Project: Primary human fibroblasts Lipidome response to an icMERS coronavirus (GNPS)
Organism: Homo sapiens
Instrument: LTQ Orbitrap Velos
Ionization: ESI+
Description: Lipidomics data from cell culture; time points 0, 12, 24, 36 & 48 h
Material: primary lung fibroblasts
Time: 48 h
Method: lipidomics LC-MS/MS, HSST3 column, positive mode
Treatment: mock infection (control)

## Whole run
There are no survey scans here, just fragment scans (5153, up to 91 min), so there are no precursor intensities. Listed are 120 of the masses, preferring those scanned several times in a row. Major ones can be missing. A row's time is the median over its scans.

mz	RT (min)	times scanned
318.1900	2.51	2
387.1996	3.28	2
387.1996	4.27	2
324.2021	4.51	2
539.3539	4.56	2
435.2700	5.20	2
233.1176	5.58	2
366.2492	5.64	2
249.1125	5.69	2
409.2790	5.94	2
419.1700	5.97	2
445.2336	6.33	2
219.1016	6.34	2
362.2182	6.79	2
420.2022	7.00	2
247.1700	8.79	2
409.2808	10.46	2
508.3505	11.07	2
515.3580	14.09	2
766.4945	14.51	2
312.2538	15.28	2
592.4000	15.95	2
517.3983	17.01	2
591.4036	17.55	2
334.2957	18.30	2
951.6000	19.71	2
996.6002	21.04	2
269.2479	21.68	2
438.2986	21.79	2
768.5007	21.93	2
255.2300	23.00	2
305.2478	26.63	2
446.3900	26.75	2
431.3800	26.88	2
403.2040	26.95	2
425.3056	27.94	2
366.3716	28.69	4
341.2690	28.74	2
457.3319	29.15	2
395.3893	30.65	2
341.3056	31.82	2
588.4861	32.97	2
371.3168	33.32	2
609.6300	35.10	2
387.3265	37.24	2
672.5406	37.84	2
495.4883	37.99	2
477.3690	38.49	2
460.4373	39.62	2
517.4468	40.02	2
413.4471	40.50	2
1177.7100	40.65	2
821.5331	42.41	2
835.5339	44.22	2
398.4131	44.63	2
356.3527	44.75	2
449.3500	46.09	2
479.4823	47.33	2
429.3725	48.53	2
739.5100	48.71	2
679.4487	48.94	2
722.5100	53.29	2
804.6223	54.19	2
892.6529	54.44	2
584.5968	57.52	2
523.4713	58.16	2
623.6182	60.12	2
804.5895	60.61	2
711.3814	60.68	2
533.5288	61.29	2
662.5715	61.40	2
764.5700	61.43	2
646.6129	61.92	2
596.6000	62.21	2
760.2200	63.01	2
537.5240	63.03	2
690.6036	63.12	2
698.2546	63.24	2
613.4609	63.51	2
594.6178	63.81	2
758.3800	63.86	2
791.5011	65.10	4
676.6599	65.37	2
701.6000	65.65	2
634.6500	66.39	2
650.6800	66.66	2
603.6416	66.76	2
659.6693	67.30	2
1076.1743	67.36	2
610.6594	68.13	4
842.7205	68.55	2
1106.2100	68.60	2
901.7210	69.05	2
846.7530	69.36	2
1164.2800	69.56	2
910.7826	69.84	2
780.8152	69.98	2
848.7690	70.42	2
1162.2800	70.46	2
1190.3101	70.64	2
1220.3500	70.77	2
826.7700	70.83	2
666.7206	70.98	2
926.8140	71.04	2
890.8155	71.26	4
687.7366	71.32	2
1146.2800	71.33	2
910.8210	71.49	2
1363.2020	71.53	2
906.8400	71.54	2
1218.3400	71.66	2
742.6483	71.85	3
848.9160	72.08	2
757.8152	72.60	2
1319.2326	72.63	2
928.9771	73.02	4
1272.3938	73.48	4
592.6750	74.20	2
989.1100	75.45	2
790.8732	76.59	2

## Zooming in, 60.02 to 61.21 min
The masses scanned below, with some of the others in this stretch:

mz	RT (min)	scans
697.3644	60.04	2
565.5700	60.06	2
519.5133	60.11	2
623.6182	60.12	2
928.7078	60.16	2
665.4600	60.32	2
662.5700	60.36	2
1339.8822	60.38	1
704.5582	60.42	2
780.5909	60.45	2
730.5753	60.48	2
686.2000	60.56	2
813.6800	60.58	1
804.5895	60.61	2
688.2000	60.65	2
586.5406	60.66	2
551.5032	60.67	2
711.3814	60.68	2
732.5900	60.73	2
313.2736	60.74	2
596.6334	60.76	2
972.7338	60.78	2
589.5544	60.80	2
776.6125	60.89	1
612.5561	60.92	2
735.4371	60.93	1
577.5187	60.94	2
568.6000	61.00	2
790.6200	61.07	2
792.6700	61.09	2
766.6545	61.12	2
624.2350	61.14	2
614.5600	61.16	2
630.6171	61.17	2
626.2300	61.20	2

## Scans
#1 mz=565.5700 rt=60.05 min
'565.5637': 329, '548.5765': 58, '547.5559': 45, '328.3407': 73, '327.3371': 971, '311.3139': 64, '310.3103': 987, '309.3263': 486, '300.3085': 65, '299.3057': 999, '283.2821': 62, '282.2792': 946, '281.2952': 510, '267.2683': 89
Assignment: Ion C36H73N2O2+, likely [M+H]+ of C36H72N2O2; structure open. Confidence 0.98.
Fragment ions: 267.2683 C18H35O+; 281.2952 C18H37N2+; 282.2792 C18H36NO+; 299.3057 C18H39N2O+; 309.3263 C20H41N2+; 310.3103 C20H40NO+; 327.3371 C20H43N2O+; 547.5559 C36H71N2O+ loss of H2O; 565.5637 precursor
Candidates for C36H72N2O2 [M+H]+, with the chance of each: N-[2-(hexadecanoylamino)ethyl]octadecanamide, CCCCCCCCCCCCCCCCCC(=O)NCCNC(=O)CCCCCCCCCCCCCCC: 0.53; none of these: 0.47

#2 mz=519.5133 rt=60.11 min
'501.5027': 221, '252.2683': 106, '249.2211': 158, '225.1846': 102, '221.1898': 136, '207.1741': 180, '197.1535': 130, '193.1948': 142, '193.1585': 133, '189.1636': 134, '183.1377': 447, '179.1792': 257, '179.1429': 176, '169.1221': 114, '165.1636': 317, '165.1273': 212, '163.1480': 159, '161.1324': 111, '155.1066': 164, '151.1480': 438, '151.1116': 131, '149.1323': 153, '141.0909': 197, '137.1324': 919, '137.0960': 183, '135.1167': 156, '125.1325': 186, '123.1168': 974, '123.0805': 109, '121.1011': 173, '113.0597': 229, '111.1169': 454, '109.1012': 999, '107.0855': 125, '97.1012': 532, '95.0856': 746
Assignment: Ion C35H67O2+, likely [M+H]+ of C35H66O2; structure open. Confidence 0.81.
Fragment ions: 95.0856 C7H11+; 97.1012 C7H13+; 107.0855 C8H11+; 109.1012 C8H13+; 111.1169 C8H15+; 113.0597 C6H9O2+; 121.1011 C9H13+; 123.0805 C8H11O+; 123.1168 C9H15+; 125.1325 C9H17+; 135.1167 C10H15+; 137.0960 C9H13O+; 137.1324 C10H17+; 141.0909 C8H13O2+; 149.1323 C11H17+; 151.1116 C10H15O+; 151.1480 C11H19+; 155.1066 C9H15O2+; 161.1324 C12H17+; 163.1480 C12H19+; 165.1273 C11H17O+; 165.1636 C12H21+; 169.1221 C10H17O2+; 179.1429 C12H19O+; 179.1792 C13H23+; 183.1377 C11H19O2+; 189.1636 C14H21+; 193.1585 C13H21O+; 193.1948 C14H25+; 197.1535 C12H21O2+; 207.1741 C14H23O+; 221.1898 C15H25O+; 225.1846 C14H25O2+; 249.2211 C17H29O+; 501.5027 C35H65O+ loss of H2O
Candidates for C35H66O2 [M+H]+, with the chance of each: CCCCCCCCCCCCCCCCCCCCCCCCCCCCCCC1=CC(C)OC1=O (in silico): 0.12; none of these: 0.88

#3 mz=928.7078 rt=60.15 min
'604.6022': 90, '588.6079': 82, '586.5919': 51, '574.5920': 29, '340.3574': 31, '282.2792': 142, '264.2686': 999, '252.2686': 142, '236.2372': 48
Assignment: Ion C52H98NO12+, likely [M+H-H2O]+ of C52H99NO13; structure open. Confidence 0.98. Likely class: Sphingolipids.
Fragment ions: 236.2372 C16H30N+; 252.2686 C17H34N+; 264.2686 C18H34N+; 282.2792 C18H36NO+; 586.5919 C40H76NO+; 588.6079 C40H78NO+; 604.6022 C40H78NO2+

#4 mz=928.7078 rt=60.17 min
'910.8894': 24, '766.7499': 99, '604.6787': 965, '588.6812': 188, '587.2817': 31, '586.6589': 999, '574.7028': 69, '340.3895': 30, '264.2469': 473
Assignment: Composition C52H98NO12+; not identified further. This scan alone may not settle the call.

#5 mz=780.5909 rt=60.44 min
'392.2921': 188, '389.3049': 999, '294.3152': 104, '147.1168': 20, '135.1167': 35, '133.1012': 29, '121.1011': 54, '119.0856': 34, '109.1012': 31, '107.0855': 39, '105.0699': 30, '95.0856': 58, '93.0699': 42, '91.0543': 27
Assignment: Composition C45H83NO7P+; not identified further. Confidence 1.00. Likely class: Glycerophospholipids.
Fragment ions: 93.0699 C7H9+; 95.0856 C7H11+; 121.1011 C9H13+; 294.3152 C20H40N+; 389.3049 C25H41O3+

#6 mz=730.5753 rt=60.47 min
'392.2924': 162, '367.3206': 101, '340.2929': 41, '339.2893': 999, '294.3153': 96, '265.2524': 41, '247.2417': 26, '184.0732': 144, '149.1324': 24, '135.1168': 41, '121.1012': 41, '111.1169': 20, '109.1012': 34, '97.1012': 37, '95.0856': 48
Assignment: Composition C41H81NO7P+; not identified further. Confidence 0.99. Likely class: Glycerophospholipids.
Fragment ions: 95.0856 C7H11+; 121.1012 C9H13+; 135.1168 C10H15+; 184.0732 C5H15NO4P+; 265.2524 C18H33O+; 294.3153 C20H40N+; 339.2893 C21H39O3+; 367.3206 C23H43O3+

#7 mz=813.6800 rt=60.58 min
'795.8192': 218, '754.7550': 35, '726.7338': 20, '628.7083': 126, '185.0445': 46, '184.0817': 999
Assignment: Tentative composition C47H94N2O6P+. Another ion of the same compound would help confirm this.

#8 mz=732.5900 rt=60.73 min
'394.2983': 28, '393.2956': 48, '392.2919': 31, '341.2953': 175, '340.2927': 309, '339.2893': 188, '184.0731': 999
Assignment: ether phosphatidylcholine; PC O-33:1; C41H82NO7P; [M+H]+. Only the total of carbons and double bonds is known.
Fragment ions: 184.0731 C5H15NO4P+; 339.2893 C21H39O3+

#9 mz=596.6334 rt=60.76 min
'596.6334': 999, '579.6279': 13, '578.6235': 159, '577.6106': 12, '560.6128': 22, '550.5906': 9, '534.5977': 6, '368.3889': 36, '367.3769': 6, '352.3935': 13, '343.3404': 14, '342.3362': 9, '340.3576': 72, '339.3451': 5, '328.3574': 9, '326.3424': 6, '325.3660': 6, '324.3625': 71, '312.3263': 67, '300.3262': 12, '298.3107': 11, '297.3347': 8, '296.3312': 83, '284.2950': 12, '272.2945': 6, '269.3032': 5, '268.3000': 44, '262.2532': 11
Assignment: Ion C39H82NO2+, likely [M+H]+ of C39H81NO2; structure open. Confidence 0.84.
Fragment ions: 268.3000 C18H38N+; 284.2950 C18H38NO+; 296.3312 C20H42N+; 298.3107 C19H40NO+; 300.3262 C19H42NO+; 312.3263 C20H42NO+; 324.3625 C22H46N+; 328.3574 C21H46NO+; 340.3576 C22H46NO+; 342.3362 C21H44NO2+; 352.3935 C24H50N+; 368.3889 C24H50NO+; 550.5906 C37H76NO+ loss of C2H6O; 560.6128 C39H78N+ loss of 2 H2O; 578.6235 C39H80NO+ loss of H2O; 596.6334 precursor

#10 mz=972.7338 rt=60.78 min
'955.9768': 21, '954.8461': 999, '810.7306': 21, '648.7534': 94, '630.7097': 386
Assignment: Composition C54H102NO13+; not identified further. This scan alone may not settle the call. Some main peaks are unassigned, so the spectrum may be mixed.

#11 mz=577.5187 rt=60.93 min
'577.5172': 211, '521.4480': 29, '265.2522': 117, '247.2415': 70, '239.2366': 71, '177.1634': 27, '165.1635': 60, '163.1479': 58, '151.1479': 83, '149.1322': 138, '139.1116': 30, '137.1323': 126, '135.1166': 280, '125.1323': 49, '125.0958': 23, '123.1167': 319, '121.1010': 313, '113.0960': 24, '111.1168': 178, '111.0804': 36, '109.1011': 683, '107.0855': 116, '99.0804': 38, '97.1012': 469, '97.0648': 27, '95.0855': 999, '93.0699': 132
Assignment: Composition C37H69O4+; not identified further. Confidence 1.00. Likely class: Glycerolipids.
Fragment ions: 93.0699 C7H9+; 95.0855 C7H11+; 97.1012 C7H13+; 107.0855 C8H11+; 109.1011 C8H13+; 111.1168 C8H15+; 121.1010 C9H13+; 123.1167 C9H15+; 125.1323 C9H17+; 135.1166 C10H15+; 137.1323 C10H17+; 149.1322 C11H17+; 151.1479 C11H19+; 163.1479 C12H19+; 165.1635 C12H21+; 239.2366 C16H31O+; 247.2415 C18H31+; 265.2522 C18H33O+; 577.5172 precursor

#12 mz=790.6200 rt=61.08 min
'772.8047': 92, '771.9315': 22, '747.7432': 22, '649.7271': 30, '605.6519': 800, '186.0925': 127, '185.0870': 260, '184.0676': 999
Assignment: Tentative composition C47H84NO8+. Some main peaks are unassigned, so the spectrum may be mixed.

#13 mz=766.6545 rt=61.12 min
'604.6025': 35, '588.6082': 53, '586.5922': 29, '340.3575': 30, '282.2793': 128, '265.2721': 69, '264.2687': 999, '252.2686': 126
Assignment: Ion C46H88NO7+, likely [M+H-H2O]+ of C46H89NO8; structure open. Confidence 0.99. Likely class: Sphingolipids.
Fragment ions: 252.2686 C17H34N+; 264.2687 C18H34N+; 282.2793 C18H36NO+; 588.6082 C40H78NO+

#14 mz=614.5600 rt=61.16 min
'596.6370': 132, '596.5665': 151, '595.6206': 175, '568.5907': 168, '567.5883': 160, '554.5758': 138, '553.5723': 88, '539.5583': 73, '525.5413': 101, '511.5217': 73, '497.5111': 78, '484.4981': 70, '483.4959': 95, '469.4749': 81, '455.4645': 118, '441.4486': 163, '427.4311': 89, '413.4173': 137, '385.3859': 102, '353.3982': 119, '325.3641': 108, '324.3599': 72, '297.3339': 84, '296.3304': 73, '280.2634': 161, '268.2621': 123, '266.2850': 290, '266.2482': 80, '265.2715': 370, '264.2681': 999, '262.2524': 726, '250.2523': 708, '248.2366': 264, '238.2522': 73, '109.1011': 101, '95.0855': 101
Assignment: By mass alone: 109.1011 C8H13+, 95.0855 C7H11+. No confident formula. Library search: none.

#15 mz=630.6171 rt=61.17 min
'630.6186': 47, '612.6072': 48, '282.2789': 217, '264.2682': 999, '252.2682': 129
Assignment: The fragments point to ceramide: Cer 18:1;O2/24:1, C42H81NO3, [M+H-H2O]+.
Fragment ions: 252.2682 C17H34N+; 264.2682 C18H34N+; 282.2789 C18H36NO+; 612.6072 C42H78NO+ loss of H2O; 630.6186 precursor

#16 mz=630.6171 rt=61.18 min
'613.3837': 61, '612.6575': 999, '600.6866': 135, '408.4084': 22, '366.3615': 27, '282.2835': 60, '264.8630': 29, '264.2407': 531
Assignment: Composition C42H80NO2+; not identified further. This scan alone may not settle the call. Some main peaks are unassigned, so the spectrum may be mixed.

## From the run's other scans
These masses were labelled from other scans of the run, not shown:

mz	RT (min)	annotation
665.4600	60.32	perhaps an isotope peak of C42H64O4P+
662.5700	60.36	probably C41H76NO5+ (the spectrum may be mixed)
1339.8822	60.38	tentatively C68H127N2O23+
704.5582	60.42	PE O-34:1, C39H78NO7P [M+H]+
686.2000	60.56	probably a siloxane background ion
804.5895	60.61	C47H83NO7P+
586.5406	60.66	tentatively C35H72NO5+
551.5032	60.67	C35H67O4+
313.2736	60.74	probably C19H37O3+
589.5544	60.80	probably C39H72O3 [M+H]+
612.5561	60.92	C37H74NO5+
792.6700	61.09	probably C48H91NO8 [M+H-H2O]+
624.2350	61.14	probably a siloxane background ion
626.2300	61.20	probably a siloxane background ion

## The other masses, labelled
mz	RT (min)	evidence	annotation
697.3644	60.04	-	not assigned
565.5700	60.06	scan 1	probably C36H72N2O2 [M+H]+
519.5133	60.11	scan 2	probably C35H66O2 [M+H]+
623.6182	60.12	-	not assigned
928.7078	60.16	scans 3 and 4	probably C52H99NO13 [M+H-H2O]+
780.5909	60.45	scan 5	C45H83NO7P+
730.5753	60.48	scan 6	C41H81NO7P+
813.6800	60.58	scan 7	tentatively C47H94N2O6P+
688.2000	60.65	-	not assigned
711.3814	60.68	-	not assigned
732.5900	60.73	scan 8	PC O-33:1, C41H82NO7P [M+H]+
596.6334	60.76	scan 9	probably C39H81NO2 [M+H]+
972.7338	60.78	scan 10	probably C54H102NO13+ (the spectrum may be mixed)
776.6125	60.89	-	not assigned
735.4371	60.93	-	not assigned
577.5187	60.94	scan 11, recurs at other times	C37H69O4+ (perhaps background, or a peak's tail)
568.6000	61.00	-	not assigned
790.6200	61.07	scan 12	tentatively C47H84NO8+ (the spectrum may be mixed)
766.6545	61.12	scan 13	probably C46H89NO8 [M+H-H2O]+
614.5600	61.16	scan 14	not assigned
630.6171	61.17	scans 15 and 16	Cer 18:1;O2/24:1, C42H81NO3 [M+H-H2O]+